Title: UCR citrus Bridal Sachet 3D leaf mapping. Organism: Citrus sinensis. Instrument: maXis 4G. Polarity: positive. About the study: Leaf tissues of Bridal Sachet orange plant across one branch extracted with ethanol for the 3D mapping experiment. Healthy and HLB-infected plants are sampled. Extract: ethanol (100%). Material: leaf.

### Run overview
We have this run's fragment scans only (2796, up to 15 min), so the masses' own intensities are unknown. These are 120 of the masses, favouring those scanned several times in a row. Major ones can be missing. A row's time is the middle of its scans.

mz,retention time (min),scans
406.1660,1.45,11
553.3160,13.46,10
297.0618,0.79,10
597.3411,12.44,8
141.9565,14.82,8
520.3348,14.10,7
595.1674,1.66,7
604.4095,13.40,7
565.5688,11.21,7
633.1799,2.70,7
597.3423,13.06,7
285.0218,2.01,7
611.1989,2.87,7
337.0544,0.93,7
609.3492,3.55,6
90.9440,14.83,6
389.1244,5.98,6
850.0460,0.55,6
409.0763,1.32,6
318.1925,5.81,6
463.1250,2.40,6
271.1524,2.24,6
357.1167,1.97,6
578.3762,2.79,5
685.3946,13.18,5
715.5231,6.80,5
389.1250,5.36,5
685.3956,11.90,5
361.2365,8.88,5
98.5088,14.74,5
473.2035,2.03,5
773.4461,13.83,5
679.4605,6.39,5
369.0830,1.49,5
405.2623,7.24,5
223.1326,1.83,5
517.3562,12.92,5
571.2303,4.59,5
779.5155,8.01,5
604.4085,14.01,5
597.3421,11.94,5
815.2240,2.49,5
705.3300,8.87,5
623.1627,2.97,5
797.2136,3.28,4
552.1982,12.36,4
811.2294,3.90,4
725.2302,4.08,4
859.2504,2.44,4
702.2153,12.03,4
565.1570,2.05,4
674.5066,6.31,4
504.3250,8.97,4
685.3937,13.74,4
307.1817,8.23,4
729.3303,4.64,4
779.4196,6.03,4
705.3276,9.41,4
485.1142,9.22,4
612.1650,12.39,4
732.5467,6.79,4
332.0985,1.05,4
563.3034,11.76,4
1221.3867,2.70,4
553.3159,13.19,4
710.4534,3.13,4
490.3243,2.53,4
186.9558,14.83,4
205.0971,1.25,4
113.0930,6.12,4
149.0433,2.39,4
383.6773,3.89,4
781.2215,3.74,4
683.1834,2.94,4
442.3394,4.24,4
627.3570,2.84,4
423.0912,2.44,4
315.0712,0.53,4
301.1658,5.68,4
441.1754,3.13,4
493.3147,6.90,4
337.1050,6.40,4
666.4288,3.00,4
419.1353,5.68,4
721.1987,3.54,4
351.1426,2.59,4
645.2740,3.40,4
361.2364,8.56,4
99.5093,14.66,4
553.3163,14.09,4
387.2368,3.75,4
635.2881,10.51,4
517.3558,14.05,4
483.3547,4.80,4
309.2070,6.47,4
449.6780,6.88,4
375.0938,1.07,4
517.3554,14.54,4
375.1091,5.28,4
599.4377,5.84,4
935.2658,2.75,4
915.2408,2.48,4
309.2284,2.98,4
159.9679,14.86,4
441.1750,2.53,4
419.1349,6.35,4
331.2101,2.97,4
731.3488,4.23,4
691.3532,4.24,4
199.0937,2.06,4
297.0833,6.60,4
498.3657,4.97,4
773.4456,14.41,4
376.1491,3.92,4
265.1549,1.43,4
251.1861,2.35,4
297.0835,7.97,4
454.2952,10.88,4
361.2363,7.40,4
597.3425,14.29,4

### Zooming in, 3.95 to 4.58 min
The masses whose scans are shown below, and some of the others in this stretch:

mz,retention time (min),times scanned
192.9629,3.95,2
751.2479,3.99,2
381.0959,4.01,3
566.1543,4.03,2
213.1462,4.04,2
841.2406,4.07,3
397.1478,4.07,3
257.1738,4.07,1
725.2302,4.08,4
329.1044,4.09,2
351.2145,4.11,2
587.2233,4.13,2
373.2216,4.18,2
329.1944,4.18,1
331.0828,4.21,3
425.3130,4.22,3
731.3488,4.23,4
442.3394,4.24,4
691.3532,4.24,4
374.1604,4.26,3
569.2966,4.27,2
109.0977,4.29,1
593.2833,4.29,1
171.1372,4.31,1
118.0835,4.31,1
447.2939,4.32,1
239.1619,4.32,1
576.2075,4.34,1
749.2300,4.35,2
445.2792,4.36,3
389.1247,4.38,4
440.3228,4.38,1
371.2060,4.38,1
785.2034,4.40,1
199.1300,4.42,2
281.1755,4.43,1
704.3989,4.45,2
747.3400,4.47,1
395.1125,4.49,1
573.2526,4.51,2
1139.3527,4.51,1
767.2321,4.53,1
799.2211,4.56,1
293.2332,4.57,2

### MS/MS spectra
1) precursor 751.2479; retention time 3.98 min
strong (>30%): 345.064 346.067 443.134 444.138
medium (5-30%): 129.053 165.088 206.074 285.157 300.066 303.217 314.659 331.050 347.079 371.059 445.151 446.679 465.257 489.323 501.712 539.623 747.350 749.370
Best ion formula, uncertain: C33H44NaO18+. This scan alone may not settle the call. Confidence 0.79.
Peak formulas, by exact mass:
303.217 = C16H31O5+
165.088 = C8H14NaO2+
129.053 = C6H9O3+

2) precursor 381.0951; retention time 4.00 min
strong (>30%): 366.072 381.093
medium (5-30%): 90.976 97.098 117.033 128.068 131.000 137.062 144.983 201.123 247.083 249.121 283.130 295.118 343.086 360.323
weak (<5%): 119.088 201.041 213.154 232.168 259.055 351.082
The ion is C19H18NaO7+. This scan alone may not settle the call.

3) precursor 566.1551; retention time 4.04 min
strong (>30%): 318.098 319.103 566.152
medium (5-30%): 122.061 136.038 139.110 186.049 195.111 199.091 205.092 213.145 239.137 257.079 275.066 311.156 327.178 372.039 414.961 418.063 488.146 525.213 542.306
Best ion formula, uncertain: C25H28NO14+. This scan alone may not settle the call. Confidence 0.70.
Peak formulas, by exact mass:
566.152 = C25H28NO14+ (precursor)
418.063 = C15H16NO13+ loss of C10H12O
372.039 = C10H14NO14+ loss of C15H14
318.098 = C16H16NO6+
257.079 = C15H13O4+
139.110 = C9H15O+
136.038 = C7H6NO2+
122.061 = C7H8NO+

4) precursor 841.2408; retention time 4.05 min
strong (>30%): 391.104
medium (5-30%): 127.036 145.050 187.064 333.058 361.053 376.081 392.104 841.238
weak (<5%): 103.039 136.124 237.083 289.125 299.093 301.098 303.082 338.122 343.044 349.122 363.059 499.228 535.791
Best ion formula, uncertain: C37H45O22+. Confidence 0.81.
Peak formulas, by exact mass:
841.238 = C37H45O22+ (precursor)
361.053 = C17H13O9+
333.058 = C16H13O8+
299.093 = C10H19O10+
145.050 = C6H9O4+
103.039 = C4H7O3+

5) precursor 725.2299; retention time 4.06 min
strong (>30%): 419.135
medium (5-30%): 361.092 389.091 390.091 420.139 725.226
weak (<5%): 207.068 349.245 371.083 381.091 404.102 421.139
[M+H]+ of C33H40O18; a weak lead is Natsudaidain 3-(4-O-3-hydroxy-3-methylglutaroylglucoside), COc1ccc(-c2oc3c(OC)c(OC)c(OC)c(OC)c3c(=O)c2OC2OC(CO)C(OC(=O)CC(C)(O)CC(=O)O)C(O)C2O)cc1OC or something close to it. Confidence 0.53. Likely class: Flavonoids.
Peak formulas, by exact mass:
725.226 = C33H41O18+ (precursor)
389.091 = C12H21O14+
361.092 = C18H17O8+
Ranked candidates for C33H40O18 [M+H]+:
Natsudaidain 3-(4-O-3-hydroxy-3-methylglutaroylglucoside), COc1ccc(-c2oc3c(OC)c(OC)c(OC)c(OC)c3c(=O)c2OC2OC(CO)C(OC(=O)CC(C)(O)CC(=O)O)C(O)C2O)cc1OC 0.43
COc1ccc(-c2oc3c(OC)c(OC)c(OC)c(OC)c3c(=O)c2OC2OC(COC(=O)CC(C)(O)CC(=O)O)C(O)C(O)C2O)cc1OC 0.36
something else 0.21

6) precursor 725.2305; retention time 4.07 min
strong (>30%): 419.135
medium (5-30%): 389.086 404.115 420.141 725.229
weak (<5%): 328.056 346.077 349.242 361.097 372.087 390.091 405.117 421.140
[M+H]+ of C33H40O18; a weak lead is Natsudaidain 3-(4-O-3-hydroxy-3-methylglutaroylglucoside), COc1ccc(-c2oc3c(OC)c(OC)c(OC)c(OC)c3c(=O)c2OC2OC(CO)C(OC(=O)CC(C)(O)CC(=O)O)C(O)C2O)cc1OC or something close to it. Confidence 0.53. Likely class: Flavonoids.
Peak formulas, by exact mass:
725.229 = C33H41O18+ (precursor)
389.086 = C19H17O9+
Ranked candidates for C33H40O18 [M+H]+:
Natsudaidain 3-(4-O-3-hydroxy-3-methylglutaroylglucoside), COc1ccc(-c2oc3c(OC)c(OC)c(OC)c(OC)c3c(=O)c2OC2OC(CO)C(OC(=O)CC(C)(O)CC(=O)O)C(O)C2O)cc1OC 0.43
COc1ccc(-c2oc3c(OC)c(OC)c(OC)c(OC)c3c(=O)c2OC2OC(COC(=O)CC(C)(O)CC(=O)O)C(O)C(O)C2O)cc1OC 0.36
something else 0.21

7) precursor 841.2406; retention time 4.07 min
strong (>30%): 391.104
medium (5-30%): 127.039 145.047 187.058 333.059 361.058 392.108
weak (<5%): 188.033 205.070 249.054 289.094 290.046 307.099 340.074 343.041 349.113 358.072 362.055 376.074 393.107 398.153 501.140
Best ion formula, uncertain: C37H45O22+. Confidence 0.81.
Peak formulas, by exact mass:
361.058 = C10H17O14+
333.059 = C16H13O8+
205.070 = C8H13O6+
187.058 = C8H11O5+
127.039 = C6H7O3+

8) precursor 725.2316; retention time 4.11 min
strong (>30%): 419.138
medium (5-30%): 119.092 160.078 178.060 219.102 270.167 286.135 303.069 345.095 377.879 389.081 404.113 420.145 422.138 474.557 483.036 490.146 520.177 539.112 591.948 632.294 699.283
Likely formula C33H40O18 ([M+H]+, ion C33H41O18+). This scan alone may not settle the call. Confidence 0.80.
Peak formulas, by exact mass:
483.036 = C19H15O15+
419.138 = C14H27O14+
345.095 = C18H17O7+
303.069 = C12H15O9+
219.102 = C13H15O3+
Ranked candidates for C33H40O18 [M+H]+:
COc1ccc(-c2oc3c(OC)c(OC)c(OC)c(OC)c3c(=O)c2OC2OC(COC(=O)CC(C)(O)CC(=O)O)C(O)C(O)C2O)cc1OC 0.24
Natsudaidain 3-(4-O-3-hydroxy-3-methylglutaroylglucoside), COc1ccc(-c2oc3c(OC)c(OC)c(OC)c(OC)c3c(=O)c2OC2OC(CO)C(OC(=O)CC(C)(O)CC(=O)O)C(O)C2O)cc1OC 0.16
something else 0.60

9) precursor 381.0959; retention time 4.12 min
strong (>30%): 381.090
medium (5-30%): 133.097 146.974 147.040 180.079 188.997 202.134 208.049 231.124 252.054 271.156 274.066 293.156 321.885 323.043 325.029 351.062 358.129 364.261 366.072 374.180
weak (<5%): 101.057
Best ion formula, uncertain: C19H18NaO7+. This scan alone may not settle the call.

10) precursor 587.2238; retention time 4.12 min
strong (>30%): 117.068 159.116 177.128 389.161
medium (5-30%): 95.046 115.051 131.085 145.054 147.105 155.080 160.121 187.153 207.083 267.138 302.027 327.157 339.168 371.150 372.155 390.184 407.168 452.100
Formula candidates: C29H35N2O11+ 0.09.

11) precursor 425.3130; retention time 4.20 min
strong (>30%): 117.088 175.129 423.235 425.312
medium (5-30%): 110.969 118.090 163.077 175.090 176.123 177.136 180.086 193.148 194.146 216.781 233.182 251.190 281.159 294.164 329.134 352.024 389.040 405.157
Best ion formula, uncertain: C21H45O8+. This scan alone may not settle the call. Some main peaks are unassigned, so the spectrum may be mixed.

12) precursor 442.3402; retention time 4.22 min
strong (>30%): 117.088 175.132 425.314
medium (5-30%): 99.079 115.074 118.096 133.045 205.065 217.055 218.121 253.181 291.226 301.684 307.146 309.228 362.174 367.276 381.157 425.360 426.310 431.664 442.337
Best ion formula, uncertain: C21H48NO8+. Another ion of the same compound would help confirm this.

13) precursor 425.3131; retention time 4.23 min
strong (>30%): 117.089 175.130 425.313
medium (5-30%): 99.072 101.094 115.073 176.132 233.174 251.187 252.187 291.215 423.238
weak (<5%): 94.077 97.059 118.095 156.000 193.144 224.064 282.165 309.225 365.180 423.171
Best ion formula, uncertain: C21H45O8+. This scan alone may not settle the call. Some main peaks are unassigned, so the spectrum may be mixed.

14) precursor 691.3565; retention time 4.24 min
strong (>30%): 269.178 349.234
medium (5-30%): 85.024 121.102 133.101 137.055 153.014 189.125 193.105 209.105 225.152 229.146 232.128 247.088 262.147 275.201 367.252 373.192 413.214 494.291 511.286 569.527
Neutral losses: C12H20O10 to 367.252. Fragments with one fitting formula: 133.101 C10H13+, 121.102 C9H13+.

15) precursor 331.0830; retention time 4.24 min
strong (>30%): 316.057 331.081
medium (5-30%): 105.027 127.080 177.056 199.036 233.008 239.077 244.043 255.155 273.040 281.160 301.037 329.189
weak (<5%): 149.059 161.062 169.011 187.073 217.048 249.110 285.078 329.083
The ion is C17H15O7+. This scan alone may not settle the call.

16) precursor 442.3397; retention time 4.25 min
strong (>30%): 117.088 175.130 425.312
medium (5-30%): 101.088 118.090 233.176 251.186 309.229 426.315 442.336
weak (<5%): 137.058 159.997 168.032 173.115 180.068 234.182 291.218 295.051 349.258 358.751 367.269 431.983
Best ion formula, uncertain: C21H48NO8+. Another ion of the same compound would help confirm this. Confidence 0.70.
Peak formulas, by exact mass:
442.336 = C21H48NO8+ (precursor)
425.312 = C21H45O8+ loss of NH3
251.186 = C12H27O5+ loss of C9H21NO3
233.176 = C12H25O4+

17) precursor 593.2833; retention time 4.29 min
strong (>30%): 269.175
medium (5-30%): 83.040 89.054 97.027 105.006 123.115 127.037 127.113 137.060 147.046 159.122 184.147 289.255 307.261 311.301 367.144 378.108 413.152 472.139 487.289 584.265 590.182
Neutral losses: C12H20O10 to 269.175. Fragments with one fitting formula: 159.122 C6H15N4O+, 127.113 C8H15O+.

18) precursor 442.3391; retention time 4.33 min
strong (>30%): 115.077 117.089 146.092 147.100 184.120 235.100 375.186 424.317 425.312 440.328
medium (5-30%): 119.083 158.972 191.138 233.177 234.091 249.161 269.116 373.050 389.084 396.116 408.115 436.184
Best ion formula, uncertain: C21H48NO8+. This scan alone may not settle the call. Some main peaks are unassigned, so the spectrum may be mixed.

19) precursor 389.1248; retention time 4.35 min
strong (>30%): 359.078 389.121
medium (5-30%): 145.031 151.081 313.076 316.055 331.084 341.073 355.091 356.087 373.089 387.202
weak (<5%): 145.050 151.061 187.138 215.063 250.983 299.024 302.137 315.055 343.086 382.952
Best ion formula, uncertain: C20H21O8+. Confidence 0.68. Likely class: Flavonoids.
Peak formulas, by exact mass:
389.121 = C20H21O8+ (precursor)
373.089 = C19H17O8+ loss of CH4
359.078 = C18H15O8+ loss of C2H6
151.061 = C5H11O5+
145.050 = C6H9O4+
Ranked candidates for C20H20O8 [M+H]+:
Artemetin, COc1ccc(-c2oc3cc(OC)c(OC)c(O)c3c(=O)c2OC)cc1OC 0.07
5-Demethylnobiletin, COc1ccc(-c2cc(=O)c3c(O)c(OC)c(OC)c(OC)c3o2)cc1OC 0.03
something else 0.90

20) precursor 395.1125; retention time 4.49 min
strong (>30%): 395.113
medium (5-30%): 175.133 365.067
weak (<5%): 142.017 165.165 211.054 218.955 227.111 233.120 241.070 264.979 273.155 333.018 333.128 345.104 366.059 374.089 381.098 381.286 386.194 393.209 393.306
Best ion formula, uncertain: C20H20NaO7+. This scan alone may not settle the call.

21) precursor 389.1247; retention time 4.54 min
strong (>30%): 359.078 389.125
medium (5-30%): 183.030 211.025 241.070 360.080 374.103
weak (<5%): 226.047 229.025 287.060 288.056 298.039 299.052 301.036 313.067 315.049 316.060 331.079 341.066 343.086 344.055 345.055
Likely formula C20H20O8 ([M+H]+, ion C20H21O8+). Confidence 0.96. Likely class: Flavonoids.
Peak formulas, by exact mass:
389.125 = C20H21O8+ (precursor)
359.078 = C18H15O8+ loss of C2H6
341.066 = C18H13O7+
313.067 = C17H13O6+ loss of C3H8O2
299.052 = C16H11O6+ loss of C4H10O2
241.070 = C11H13O6+ loss of C9H8O2
211.025 = C9H7O6+ loss of C11H14O2
183.030 = C8H7O5+

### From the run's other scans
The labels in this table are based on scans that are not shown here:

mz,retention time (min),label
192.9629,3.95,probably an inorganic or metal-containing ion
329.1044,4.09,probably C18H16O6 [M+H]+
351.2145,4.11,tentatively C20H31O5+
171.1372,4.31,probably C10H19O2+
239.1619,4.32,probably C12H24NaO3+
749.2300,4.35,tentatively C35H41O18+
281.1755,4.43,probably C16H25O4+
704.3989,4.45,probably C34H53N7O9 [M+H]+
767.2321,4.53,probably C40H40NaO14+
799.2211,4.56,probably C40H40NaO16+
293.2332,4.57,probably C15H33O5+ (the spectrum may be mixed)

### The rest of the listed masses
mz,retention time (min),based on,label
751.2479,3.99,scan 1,tentatively C33H44NaO18+
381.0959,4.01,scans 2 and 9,probably C19H18NaO7+
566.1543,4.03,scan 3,tentatively C25H28NO14+
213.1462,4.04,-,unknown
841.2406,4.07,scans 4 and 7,tentatively C37H45O22+
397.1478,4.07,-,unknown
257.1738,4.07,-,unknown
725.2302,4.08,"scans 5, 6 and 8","tentatively Natsudaidain 3-(4-O-3-hydroxy-3-methylglutaroylglucoside) or an isomer, C33H40O18 [M+H]+"
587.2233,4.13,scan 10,unknown
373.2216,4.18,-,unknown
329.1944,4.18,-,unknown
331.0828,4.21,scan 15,probably C17H15O7+
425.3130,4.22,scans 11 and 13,tentatively C21H45O8+ (the spectrum may be mixed)
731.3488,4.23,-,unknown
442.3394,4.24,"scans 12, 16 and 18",tentatively C21H48NO8+
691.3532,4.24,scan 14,unknown
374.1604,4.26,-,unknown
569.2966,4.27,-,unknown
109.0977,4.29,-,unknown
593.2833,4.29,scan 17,unknown
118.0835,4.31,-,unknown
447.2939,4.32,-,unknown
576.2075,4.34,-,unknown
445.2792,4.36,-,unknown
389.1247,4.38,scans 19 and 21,probably C20H20O8 [M+H]+
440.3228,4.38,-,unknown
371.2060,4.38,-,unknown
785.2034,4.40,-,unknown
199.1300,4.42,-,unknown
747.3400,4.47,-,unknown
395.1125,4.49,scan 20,tentatively C20H20NaO7+
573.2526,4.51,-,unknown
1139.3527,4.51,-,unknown